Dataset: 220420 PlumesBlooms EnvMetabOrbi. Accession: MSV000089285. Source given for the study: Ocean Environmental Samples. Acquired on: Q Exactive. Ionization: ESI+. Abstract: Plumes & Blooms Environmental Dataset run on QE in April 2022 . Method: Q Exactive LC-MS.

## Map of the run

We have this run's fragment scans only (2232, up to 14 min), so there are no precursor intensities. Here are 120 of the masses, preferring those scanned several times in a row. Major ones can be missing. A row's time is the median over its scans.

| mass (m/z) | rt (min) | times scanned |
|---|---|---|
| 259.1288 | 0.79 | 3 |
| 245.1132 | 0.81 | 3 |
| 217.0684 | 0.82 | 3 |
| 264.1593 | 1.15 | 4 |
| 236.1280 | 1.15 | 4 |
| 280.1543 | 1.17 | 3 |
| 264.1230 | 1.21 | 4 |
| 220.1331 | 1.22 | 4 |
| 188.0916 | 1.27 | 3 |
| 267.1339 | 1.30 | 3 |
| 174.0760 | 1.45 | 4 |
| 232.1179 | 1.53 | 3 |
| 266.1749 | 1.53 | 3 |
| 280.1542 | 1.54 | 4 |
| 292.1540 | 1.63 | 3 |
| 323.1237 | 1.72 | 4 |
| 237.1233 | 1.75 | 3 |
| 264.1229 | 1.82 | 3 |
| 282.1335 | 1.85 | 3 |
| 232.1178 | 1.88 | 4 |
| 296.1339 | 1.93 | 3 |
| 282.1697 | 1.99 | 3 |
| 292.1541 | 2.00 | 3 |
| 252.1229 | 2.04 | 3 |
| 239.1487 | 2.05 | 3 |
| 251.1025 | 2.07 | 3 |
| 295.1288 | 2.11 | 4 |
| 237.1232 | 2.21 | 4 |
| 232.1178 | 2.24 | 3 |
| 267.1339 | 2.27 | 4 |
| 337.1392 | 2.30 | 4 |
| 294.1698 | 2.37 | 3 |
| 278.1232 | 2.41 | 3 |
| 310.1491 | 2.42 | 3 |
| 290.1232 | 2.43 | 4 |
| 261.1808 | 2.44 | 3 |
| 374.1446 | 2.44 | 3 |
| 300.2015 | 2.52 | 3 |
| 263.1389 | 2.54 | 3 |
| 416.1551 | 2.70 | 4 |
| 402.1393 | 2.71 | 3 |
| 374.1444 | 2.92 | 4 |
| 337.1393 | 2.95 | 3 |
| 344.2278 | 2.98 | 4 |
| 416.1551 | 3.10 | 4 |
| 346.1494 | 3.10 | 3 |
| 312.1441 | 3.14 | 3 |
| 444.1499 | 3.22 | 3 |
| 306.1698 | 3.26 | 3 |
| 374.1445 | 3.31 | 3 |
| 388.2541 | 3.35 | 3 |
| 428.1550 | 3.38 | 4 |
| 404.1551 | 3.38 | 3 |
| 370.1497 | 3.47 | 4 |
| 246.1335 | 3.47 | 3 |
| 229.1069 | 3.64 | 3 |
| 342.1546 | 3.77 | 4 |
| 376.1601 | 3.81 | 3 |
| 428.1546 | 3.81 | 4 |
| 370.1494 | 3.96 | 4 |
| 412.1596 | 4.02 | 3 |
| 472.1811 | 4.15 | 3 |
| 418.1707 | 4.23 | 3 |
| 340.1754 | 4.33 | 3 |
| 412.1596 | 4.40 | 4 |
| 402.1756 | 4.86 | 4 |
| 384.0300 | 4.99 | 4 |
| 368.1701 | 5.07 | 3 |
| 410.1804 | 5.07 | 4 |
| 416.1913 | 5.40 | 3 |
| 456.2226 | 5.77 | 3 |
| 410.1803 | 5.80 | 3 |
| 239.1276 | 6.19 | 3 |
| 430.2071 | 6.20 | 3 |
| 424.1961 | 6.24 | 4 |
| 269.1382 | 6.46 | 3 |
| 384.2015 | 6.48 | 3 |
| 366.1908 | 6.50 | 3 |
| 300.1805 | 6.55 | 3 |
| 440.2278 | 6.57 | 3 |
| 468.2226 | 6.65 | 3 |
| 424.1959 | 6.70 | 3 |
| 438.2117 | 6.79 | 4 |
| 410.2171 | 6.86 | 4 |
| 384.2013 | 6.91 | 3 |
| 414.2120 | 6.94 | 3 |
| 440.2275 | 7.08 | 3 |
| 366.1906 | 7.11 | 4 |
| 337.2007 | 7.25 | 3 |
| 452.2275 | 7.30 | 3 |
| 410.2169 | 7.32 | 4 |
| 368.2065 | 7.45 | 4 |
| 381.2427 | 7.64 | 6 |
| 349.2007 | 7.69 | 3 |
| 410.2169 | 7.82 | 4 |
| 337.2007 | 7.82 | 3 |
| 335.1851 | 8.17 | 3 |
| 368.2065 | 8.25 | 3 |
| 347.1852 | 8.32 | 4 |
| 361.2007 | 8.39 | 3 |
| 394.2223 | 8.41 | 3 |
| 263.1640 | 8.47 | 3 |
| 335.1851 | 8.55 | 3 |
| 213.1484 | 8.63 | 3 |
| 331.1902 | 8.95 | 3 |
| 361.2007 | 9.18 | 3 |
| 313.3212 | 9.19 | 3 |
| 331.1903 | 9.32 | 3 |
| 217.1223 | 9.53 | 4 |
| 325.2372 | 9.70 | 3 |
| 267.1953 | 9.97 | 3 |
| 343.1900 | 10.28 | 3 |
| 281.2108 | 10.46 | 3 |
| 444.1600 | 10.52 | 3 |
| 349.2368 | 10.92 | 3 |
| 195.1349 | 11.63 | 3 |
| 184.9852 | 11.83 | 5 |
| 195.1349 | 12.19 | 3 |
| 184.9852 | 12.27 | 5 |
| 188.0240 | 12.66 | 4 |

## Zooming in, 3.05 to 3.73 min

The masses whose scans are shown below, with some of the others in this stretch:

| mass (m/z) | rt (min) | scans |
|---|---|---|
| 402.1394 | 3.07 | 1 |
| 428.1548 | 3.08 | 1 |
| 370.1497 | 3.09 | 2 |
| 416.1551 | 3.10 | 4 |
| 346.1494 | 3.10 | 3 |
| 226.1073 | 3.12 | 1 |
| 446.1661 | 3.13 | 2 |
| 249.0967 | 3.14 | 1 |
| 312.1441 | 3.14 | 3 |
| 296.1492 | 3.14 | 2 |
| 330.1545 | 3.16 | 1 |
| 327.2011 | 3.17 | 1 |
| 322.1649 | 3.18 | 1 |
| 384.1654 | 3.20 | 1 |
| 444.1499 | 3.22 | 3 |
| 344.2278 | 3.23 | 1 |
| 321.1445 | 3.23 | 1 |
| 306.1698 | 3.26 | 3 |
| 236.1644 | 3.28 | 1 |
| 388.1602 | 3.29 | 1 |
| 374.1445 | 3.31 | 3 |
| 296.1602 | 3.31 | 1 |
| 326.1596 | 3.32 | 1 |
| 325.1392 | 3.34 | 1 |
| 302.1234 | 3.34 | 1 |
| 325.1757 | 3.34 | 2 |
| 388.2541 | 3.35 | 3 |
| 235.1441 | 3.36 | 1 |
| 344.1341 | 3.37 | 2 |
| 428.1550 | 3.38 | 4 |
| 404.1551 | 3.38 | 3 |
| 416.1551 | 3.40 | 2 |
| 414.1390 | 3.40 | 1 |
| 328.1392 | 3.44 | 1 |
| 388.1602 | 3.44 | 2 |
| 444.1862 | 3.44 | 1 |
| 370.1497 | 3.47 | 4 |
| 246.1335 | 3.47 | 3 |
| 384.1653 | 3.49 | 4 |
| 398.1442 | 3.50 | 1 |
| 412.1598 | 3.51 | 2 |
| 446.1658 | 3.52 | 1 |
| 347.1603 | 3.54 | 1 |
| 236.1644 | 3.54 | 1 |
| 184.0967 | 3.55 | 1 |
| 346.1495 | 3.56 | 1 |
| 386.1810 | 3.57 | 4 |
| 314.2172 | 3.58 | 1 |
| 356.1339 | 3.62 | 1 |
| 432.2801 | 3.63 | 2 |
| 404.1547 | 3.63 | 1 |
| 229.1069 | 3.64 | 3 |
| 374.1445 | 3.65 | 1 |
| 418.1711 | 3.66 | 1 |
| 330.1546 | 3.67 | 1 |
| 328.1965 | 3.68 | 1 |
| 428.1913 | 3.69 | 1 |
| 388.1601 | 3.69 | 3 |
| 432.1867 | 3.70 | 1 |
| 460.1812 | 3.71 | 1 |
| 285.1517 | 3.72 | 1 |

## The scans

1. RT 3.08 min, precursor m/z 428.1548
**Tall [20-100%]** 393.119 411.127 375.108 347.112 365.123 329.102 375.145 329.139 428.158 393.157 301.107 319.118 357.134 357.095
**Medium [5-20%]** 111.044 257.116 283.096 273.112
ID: Likely formula C19H22O10 ([M+NH4]+, ion C19H26NO10+). Confidence 0.89.
Fragment ions:
  428.158 C19H26NO10+ (precursor)
  393.119 C19H21O9+ (H2O + NH3 lost)
  375.108 C19H19O8+ (2 H2O + NH3 lost)
  365.123 C18H21O8+ (CH5NO2 lost)
  347.112 C18H19O7+
  329.102 C18H17O6+
  319.118 C17H19O6+
  301.107 C17H17O5+
  283.096 C17H15O4+
  273.112 C16H17O4+
  257.116 C16H17O3+
  111.044 C6H7O2+

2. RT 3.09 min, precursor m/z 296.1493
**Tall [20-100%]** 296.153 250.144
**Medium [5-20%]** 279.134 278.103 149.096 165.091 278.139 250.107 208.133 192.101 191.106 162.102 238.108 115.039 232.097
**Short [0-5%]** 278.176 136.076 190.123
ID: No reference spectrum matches. Formula: undetermined. Losses from the precursor: H2O to 278.139, CH2O2 to 250.144, C2H6O to 250.107. Small ions: 162.102 C9H12N3+, 149.096 C10H13O+, 136.076 C8H10NO+, 115.039 C5H7O3+. Possible markers: 136.076 (tyrosine immonium).

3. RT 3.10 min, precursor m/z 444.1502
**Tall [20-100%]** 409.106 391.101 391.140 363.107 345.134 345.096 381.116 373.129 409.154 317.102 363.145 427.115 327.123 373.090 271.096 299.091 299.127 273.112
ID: Likely formula C19H22O11 ([M+NH4]+, ion C19H26NO11+). Confidence 0.98.
Fragment ions:
  391.101 C19H19O9+ (2 H2O + NH3 lost)
  363.107 C18H19O8+
  345.096 C18H17O7+
  317.102 C17H17O6+
  299.127 C18H19O4+
  299.091 C17H15O5+
  273.112 C16H17O4+
  271.096 C16H15O4+

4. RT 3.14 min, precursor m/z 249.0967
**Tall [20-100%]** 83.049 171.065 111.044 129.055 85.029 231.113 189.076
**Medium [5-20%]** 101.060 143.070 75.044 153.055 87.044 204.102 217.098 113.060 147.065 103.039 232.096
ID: Likely formula C10H16O7 ([M+H]+, ion C10H17O7+). Confidence 0.98.
Fragment ions:
  189.076 C8H13O5+ (C2H4O2 lost)
  171.065 C8H11O4+ (C2H6O3 lost)
  153.055 C8H9O3+
  147.065 C6H11O4+
  143.070 C7H11O3+
  129.055 C6H9O3+
  113.060 C6H9O2+
  111.044 C6H7O2+
  103.039 C4H7O3+
  101.060 C5H9O2+
  87.044 C4H7O2+
  85.029 C4H5O2+
  83.049 C5H7O+
  75.044 C3H7O2+

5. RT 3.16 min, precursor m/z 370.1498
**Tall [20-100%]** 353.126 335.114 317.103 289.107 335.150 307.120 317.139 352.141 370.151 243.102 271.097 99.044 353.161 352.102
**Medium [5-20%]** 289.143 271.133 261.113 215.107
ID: Composition C17H24NO8+; not identified further.

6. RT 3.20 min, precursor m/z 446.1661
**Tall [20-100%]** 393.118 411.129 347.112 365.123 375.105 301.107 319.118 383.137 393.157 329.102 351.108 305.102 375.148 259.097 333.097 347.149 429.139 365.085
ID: Best ion formula, uncertain: C19H28NO11+. Confidence 0.69.
Fragment ions:
  429.139 C19H25O11+ (NH3 lost)
  411.129 C19H23O10+ (H2O + NH3 lost)
  393.118 C19H21O9+ (2 H2O + NH3 lost)
  365.123 C18H21O8+
  351.108 C17H19O8+
  347.112 C18H19O7+
  333.097 C17H17O7+
  329.102 C18H17O6+
  319.118 C17H19O6+
  305.102 C16H17O6+
  301.107 C17H17O5+

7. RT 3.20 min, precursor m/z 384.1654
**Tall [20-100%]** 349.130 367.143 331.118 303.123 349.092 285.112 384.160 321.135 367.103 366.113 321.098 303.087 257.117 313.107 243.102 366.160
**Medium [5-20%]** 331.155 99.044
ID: Likely formula C18H22O8 ([M+NH4]+, ion C18H26NO8+). Confidence 0.96.
Fragment ions:
  331.118 C18H19O6+ (2 H2O + NH3 lost)
  321.098 C16H17O7+
  313.107 C18H17O5+
  303.123 C17H19O5+
  303.087 C16H15O6+
  285.112 C17H17O4+
  257.117 C16H17O3+
  243.102 C15H15O3+
  99.044 C5H7O2+

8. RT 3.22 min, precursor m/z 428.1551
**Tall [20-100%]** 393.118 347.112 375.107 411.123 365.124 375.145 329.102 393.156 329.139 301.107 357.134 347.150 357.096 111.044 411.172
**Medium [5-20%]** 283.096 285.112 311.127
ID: Likely formula C19H22O10 ([M+NH4]+, ion C19H26NO10+). Confidence 0.89.
Fragment ions:
  393.118 C19H21O9+ (H2O + NH3 lost)
  375.107 C19H19O8+ (2 H2O + NH3 lost)
  365.124 C18H21O8+ (CH5NO2 lost)
  357.096 C19H17O7+
  347.112 C18H19O7+
  329.102 C18H17O6+
  301.107 C17H17O5+
  285.112 C17H17O4+
  283.096 C17H15O4+
  111.044 C6H7O2+

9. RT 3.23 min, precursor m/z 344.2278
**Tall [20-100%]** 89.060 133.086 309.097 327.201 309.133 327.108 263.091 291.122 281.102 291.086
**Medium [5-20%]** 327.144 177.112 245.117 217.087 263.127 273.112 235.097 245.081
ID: Likely heptaethylene glycol, OCCOCCOCCOCCOCCOCCOCCO or a close isomer (C14H30O8, [M+NH4]+). Some main peaks are unassigned, so the spectrum may be mixed.

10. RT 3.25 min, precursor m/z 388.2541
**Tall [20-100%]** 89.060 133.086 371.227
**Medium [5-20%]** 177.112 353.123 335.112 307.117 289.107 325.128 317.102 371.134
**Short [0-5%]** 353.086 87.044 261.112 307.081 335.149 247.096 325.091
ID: [M+NH4]+ of C16H34O9; best candidate, uncertain: Octaethylene glycol, OCCOCCOCCOCCOCCOCCOCCOCCO. Confidence 0.61.
Fragment ions:
  371.227 C16H35O9+ (NH3 lost)
  177.112 C8H17O4+
  133.086 C6H13O3+
  89.060 C4H9O2+
  87.044 C4H7O2+
Structure candidates for C16H34O9 [M+NH4]+, most likely first:
  Octaethylene glycol, OCCOCCOCCOCCOCCOCCOCCOCCO, p=0.61
  something else, p=0.39

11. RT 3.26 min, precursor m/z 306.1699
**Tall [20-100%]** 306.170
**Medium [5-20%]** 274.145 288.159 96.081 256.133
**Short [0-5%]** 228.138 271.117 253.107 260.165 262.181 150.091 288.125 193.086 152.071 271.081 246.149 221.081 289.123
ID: Likely formula C17H23NO4 ([M+H]+, ion C17H24NO4+). Confidence 0.87.
Fragment ions:
  306.170 C17H24NO4+ (precursor)
  288.159 C17H22NO3+ (H2O lost)
  262.181 C16H24NO2+ (CO2 lost)
  260.165 C16H22NO2+ (CH2O2 lost)
  256.133 C16H18NO2+
  246.149 C15H20NO2+ (C2H4O2 lost)
  228.138 C15H18NO+ (C2H6O3 lost)
  221.081 C12H13O4+ (C5H11N lost)
  193.086 C11H13O3+
  152.071 C8H10NO2+
  150.091 C9H12NO+
  96.081 C6H10N+

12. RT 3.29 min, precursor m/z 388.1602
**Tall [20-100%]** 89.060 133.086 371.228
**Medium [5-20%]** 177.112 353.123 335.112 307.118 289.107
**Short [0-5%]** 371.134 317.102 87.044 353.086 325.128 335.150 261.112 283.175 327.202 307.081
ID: Likely formula C17H22O9 ([M+NH4]+, ion C17H26NO9+). Confidence 0.85.
Fragment ions:
  371.134 C17H23O9+ (NH3 lost)
  353.123 C17H21O8+ (H2O + NH3 lost)
  335.112 C17H19O7+ (2 H2O + NH3 lost)
  317.102 C17H17O6+
  307.118 C16H19O6+
  289.107 C16H17O5+
  177.112 C8H17O4+
  133.086 C6H13O3+
  89.060 C4H9O2+
  87.044 C4H7O2+

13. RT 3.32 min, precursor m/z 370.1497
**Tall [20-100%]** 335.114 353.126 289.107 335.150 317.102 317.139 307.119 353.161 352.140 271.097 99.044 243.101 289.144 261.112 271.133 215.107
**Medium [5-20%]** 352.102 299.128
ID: Composition C17H24NO8+; not identified further.

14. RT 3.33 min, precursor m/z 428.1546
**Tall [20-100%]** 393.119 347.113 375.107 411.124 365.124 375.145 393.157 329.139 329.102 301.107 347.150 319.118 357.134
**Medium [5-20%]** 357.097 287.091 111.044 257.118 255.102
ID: Likely formula C19H22O10 ([M+NH4]+, ion C19H26NO10+). Confidence 0.88.
Fragment ions:
  393.119 C19H21O9+ (H2O + NH3 lost)
  375.107 C19H19O8+ (2 H2O + NH3 lost)
  365.124 C18H21O8+ (CH5NO2 lost)
  357.097 C19H17O7+
  347.113 C18H19O7+
  329.102 C18H17O6+
  319.118 C17H19O6+
  301.107 C17H17O5+
  287.091 C16H15O5+
  257.118 C16H17O3+
  255.102 C16H15O3+
  111.044 C6H7O2+

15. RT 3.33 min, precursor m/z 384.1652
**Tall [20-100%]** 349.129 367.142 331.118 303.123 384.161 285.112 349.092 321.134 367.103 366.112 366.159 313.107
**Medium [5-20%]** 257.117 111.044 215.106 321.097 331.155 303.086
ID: Likely formula C18H22O8 ([M+NH4]+, ion C18H26NO8+). Confidence 0.96.
Fragment ions:
  384.161 C18H26NO8+ (precursor)
  331.118 C18H19O6+ (2 H2O + NH3 lost)
  321.134 C17H21O6+ (CH5NO2 lost)
  321.097 C16H17O7+
  313.107 C18H17O5+
  303.123 C17H19O5+
  303.086 C16H15O6+
  285.112 C17H17O4+
  257.117 C16H17O3+
  215.106 C14H15O2+
  111.044 C6H7O2+

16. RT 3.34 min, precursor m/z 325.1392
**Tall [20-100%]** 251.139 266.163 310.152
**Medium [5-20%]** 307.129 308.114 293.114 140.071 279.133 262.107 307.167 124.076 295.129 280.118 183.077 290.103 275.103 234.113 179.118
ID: Best ion formula, uncertain: C15H21N2O6+.

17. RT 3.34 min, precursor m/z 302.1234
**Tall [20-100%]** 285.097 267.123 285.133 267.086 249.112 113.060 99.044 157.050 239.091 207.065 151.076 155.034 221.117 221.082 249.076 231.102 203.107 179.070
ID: Best ion formula, uncertain: C13H20NO7+. Confidence 0.67.
Fragment ions:
  285.097 C13H17O7+ (NH3 lost)
  267.086 C13H15O6+ (H2O + NH3 lost)
  249.076 C13H13O5+ (2 H2O + NH3 lost)
  239.091 C12H15O5+ (CH5NO2 lost)
  221.082 C12H13O4+
  207.065 C11H11O4+
  179.070 C10H11O3+
  157.050 C7H9O4+
  155.034 C7H7O4+
  151.076 C9H11O2+
  113.060 C6H9O2+
  99.044 C5H7O2+

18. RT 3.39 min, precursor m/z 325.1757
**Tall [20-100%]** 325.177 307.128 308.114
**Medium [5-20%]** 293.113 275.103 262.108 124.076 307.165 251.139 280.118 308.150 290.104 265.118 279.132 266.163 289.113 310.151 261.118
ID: Best ion formula, uncertain: C16H25N2O5+. Confidence 0.69.
Fragment ions:
  325.177 C16H25N2O5+ (precursor)
  308.150 C16H22NO5+ (NH3 lost)
  307.165 C16H23N2O4+ (H2O lost)
  280.118 C14H18NO5+ (C2H7N lost)
  266.163 C14H22N2O3+•
  265.118 C13H17N2O4+ (C3H8O lost)
  262.108 C14H16NO4+
  251.139 C13H19N2O3+ (C3H6O2 lost)
  124.076 C7H10NO+

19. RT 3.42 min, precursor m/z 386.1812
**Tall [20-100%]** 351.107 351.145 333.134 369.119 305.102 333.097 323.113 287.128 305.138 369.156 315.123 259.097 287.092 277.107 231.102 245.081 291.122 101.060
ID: Likely formula C18H24O8 ([M+NH4]+, ion C18H28NO8+). Confidence 0.99.
Fragment ions:
  351.145 C18H23O7+ (H2O + NH3 lost)
  333.134 C18H21O6+ (2 H2O + NH3 lost)
  323.113 C16H19O7+
  315.123 C18H19O5+
  305.138 C17H21O5+
  305.102 C16H17O6+
  291.122 C16H19O5+
  287.128 C17H19O4+
  287.092 C16H15O5+
  277.107 C15H17O5+
  259.097 C15H15O4+
  101.060 C5H9O2+

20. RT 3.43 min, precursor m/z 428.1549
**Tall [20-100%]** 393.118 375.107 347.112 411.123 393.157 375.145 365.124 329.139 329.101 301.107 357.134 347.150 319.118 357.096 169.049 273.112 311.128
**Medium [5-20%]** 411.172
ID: Likely formula C19H22O10 ([M+NH4]+, ion C19H26NO10+). Confidence 0.89.
Fragment ions:
  393.118 C19H21O9+ (H2O + NH3 lost)
  375.107 C19H19O8+ (2 H2O + NH3 lost)
  365.124 C18H21O8+ (CH5NO2 lost)
  357.096 C19H17O7+
  347.112 C18H19O7+
  329.101 C18H17O6+
  319.118 C17H19O6+
  301.107 C17H17O5+
  273.112 C16H17O4+
  169.049 C8H9O4+

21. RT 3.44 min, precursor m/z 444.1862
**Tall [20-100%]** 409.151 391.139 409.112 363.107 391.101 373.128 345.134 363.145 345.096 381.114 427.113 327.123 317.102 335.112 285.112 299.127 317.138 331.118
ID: Likely formula C20H26O10 ([M+NH4]+, ion C20H30NO10+). Confidence 0.94.
Fragment ions:
  391.139 C20H23O8+ (2 H2O + NH3 lost)
  373.128 C20H21O7+
  363.145 C19H23O7+
  363.107 C18H19O8+
  345.134 C19H21O6+
  345.096 C18H17O7+
  335.112 C17H19O7+
  331.118 C18H19O6+
  327.123 C19H19O5+
  317.138 C18H21O5+
  317.102 C17H17O6+
  299.127 C18H19O4+
  285.112 C17H17O4+

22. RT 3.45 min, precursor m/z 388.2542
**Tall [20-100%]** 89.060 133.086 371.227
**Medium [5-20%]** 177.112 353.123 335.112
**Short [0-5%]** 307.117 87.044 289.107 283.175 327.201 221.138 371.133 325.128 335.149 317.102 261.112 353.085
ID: Likely Octaethylene glycol, OCCOCCOCCOCCOCCOCCOCCOCCO (C16H34O9, [M+NH4]+). Confidence 0.88.
Fragment ions:
  371.227 C16H35O9+ (NH3 lost)
  177.112 C8H17O4+ from *CCOCCOCCOCCO
  133.086 C6H13O3+ from *CCOCCOCCO
  89.060 C4H9O2+ from *CCOCCO
Structure candidates for C16H34O9 [M+NH4]+, most likely first:
  Octaethylene glycol, OCCOCCOCCOCCOCCOCCOCCOCCO, p=0.88
  something else, p=0.12

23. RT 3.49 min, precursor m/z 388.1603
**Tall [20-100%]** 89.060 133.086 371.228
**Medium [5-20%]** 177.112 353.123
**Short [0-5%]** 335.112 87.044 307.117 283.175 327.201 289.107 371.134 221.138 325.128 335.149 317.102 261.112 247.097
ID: Likely formula C17H22O9 ([M+NH4]+, ion C17H26NO9+). Confidence 0.87.
Fragment ions:
  353.123 C17H21O8+ (H2O + NH3 lost)
  335.112 C17H19O7+ (2 H2O + NH3 lost)
  177.112 C8H17O4+
  133.086 C6H13O3+
  89.060 C4H9O2+

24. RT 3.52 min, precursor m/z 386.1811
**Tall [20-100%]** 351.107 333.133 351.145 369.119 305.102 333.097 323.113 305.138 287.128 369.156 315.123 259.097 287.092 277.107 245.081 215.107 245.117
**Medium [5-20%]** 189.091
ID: Likely formula C18H24O8 ([M+NH4]+, ion C18H28NO8+). Confidence 0.99.
Fragment ions:
  369.156 C18H25O8+ (NH3 lost)
  351.145 C18H23O7+ (H2O + NH3 lost)
  333.133 C18H21O6+ (2 H2O + NH3 lost)
  323.113 C16H19O7+
  315.123 C18H19O5+
  305.138 C17H21O5+
  305.102 C16H17O6+
  287.128 C17H19O4+
  287.092 C16H15O5+
  277.107 C15H17O5+
  259.097 C15H15O4+
  245.117 C15H17O3+
  189.091 C12H13O2+

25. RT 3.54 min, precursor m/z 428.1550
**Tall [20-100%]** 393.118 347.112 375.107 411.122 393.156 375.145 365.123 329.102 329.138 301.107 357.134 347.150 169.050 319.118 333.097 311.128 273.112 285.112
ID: Likely formula C19H22O10 ([M+NH4]+, ion C19H26NO10+). Confidence 0.89.
Fragment ions:
  393.118 C19H21O9+ (H2O + NH3 lost)
  375.107 C19H19O8+ (2 H2O + NH3 lost)
  365.123 C18H21O8+ (CH5NO2 lost)
  347.112 C18H19O7+
  333.097 C17H17O7+
  329.102 C18H17O6+
  319.118 C17H19O6+
  301.107 C17H17O5+
  285.112 C17H17O4+
  273.112 C16H17O4+
  169.050 C8H9O4+

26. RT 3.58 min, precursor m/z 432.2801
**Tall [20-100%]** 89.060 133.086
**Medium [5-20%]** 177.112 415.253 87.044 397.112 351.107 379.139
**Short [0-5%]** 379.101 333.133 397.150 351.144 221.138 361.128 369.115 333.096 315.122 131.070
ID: Likely Nonaethylene glycol, OCCOCCOCCOCCOCCOCCOCCOCCOCCO or a close isomer (C18H38O10, [M+NH4]+). Confidence 0.85.
Fragment ions:
  415.253 C18H39O10+ (NH3 lost)
  177.112 C8H17O4+
  133.086 C6H13O3+
  89.060 C4H9O2+
  87.044 C4H7O2+
Structure candidates for C18H38O10 [M+NH4]+, most likely first:
  Nonaethylene glycol, OCCOCCOCCOCCOCCOCCOCCOCCOCCO, p=0.47
  something else, p=0.53

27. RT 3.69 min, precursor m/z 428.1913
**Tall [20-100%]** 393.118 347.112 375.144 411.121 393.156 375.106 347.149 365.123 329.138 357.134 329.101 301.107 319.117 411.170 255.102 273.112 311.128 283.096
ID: Likely formula C20H26O9 ([M+NH4]+, ion C20H30NO9+). Confidence 0.97.
Fragment ions:
  375.144 C20H23O7+ (2 H2O + NH3 lost)
  365.123 C18H21O8+
  357.134 C20H21O6+
  347.149 C19H23O6+
  347.112 C18H19O7+
  329.138 C19H21O5+
  329.101 C18H17O6+
  319.117 C17H19O6+
  311.128 C19H19O4+
  301.107 C17H17O5+
  283.096 C17H15O4+

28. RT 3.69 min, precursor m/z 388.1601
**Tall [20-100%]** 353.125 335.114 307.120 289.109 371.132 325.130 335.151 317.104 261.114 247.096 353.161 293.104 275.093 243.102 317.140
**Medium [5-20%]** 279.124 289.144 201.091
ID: Best ion formula, uncertain: C17H26NO9+. This scan alone may not settle the call.

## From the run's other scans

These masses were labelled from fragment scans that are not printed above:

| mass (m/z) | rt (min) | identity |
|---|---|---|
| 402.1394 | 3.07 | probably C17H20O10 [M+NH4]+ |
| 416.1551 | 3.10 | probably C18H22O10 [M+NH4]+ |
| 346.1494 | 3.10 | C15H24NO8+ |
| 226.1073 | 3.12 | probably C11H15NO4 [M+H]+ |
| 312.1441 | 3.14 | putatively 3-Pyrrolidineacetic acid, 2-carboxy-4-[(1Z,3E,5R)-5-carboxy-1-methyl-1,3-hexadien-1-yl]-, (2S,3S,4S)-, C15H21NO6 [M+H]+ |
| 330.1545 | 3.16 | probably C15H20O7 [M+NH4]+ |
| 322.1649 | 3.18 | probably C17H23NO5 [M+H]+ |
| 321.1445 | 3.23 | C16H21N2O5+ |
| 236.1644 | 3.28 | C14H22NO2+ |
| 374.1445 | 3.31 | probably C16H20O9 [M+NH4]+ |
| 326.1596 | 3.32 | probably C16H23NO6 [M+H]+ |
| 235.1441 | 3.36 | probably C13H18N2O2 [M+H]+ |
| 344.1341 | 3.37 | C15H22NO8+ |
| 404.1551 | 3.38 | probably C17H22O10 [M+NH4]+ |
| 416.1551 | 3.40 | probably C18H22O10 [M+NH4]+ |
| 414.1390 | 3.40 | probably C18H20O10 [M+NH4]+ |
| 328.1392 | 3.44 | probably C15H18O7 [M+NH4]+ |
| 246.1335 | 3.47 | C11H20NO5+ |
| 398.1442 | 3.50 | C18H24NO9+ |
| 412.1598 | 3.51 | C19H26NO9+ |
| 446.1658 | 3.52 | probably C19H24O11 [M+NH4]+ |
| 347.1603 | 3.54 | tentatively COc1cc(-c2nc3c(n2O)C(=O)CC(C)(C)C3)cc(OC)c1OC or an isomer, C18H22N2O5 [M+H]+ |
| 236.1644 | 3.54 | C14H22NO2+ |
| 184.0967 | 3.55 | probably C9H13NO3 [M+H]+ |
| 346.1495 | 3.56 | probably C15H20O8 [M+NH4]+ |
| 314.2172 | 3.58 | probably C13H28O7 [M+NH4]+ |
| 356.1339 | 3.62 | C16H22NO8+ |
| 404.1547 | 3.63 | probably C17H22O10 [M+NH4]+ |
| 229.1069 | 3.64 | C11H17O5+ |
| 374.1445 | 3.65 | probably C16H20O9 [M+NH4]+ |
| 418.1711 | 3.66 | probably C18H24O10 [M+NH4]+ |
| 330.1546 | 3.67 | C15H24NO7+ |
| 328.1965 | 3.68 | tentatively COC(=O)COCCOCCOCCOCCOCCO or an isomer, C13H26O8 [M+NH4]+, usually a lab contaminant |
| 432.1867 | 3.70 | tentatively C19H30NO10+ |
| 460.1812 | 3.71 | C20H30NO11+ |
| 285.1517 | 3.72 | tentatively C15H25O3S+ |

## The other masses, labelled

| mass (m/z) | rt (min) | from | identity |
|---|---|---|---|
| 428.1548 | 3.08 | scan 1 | probably C19H22O10 [M+NH4]+ |
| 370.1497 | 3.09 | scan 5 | probably C17H24NO8+ |
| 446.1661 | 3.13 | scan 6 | tentatively C19H28NO11+ |
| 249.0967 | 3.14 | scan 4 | probably C10H16O7 [M+H]+ |
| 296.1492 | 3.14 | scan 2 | unknown |
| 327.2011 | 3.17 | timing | probably [M+H]+ of the molecule that gives 344.2278 (likely heptaethylene glycol or an isomer), usually a lab contaminant |
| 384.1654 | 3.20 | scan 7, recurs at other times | probably C18H22O8 [M+NH4]+ (perhaps background, or a peak's tail) |
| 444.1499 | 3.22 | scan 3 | probably C19H22O11 [M+NH4]+ |
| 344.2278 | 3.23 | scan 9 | likely heptaethylene glycol or an isomer, C14H30O8 [M+NH4]+ (the spectrum may be mixed), usually a lab contaminant |
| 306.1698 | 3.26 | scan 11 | probably C17H23NO4 [M+H]+ |
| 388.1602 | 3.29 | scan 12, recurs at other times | probably C17H22O9 [M+NH4]+ (perhaps background, or a peak's tail) |
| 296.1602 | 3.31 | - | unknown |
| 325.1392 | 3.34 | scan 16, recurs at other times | tentatively C15H21N2O6+ (perhaps background, or a peak's tail) |
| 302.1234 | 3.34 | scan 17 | tentatively C13H20NO7+ |
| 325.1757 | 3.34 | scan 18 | tentatively C16H25N2O5+ |
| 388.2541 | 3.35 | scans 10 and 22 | likely Octaethylene glycol, C16H34O9 [M+NH4]+, usually a lab contaminant |
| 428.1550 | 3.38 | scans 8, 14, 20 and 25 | probably C19H22O10 [M+NH4]+ |
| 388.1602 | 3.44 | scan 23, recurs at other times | probably C17H22O9 [M+NH4]+ (perhaps background, or a peak's tail) |
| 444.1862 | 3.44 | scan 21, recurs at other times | probably C20H26O10 [M+NH4]+ (perhaps background, or a peak's tail) |
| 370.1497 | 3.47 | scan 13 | probably C17H24NO8+ |
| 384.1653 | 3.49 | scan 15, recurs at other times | probably C18H22O8 [M+NH4]+ (perhaps background, or a peak's tail) |
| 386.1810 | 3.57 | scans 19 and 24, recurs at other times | probably C18H24O8 [M+NH4]+ (perhaps background, or a peak's tail) |
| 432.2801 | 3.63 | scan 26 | likely Nonaethylene glycol or an isomer, C18H38O10 [M+NH4]+, usually a lab contaminant |
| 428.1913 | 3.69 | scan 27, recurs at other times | probably C20H26O9 [M+NH4]+ (perhaps background, or a peak's tail) |
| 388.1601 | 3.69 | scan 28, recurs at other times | tentatively C17H26NO9+ (perhaps background, or a peak's tail) |

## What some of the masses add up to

- At 3.23 min, 2 masses probably come from one molecule, likely heptaethylene glycol or an isomer (C14H30O8), usually a lab contaminant: 344.2278 [M+NH4]+ and 327.2011 [M+H]+.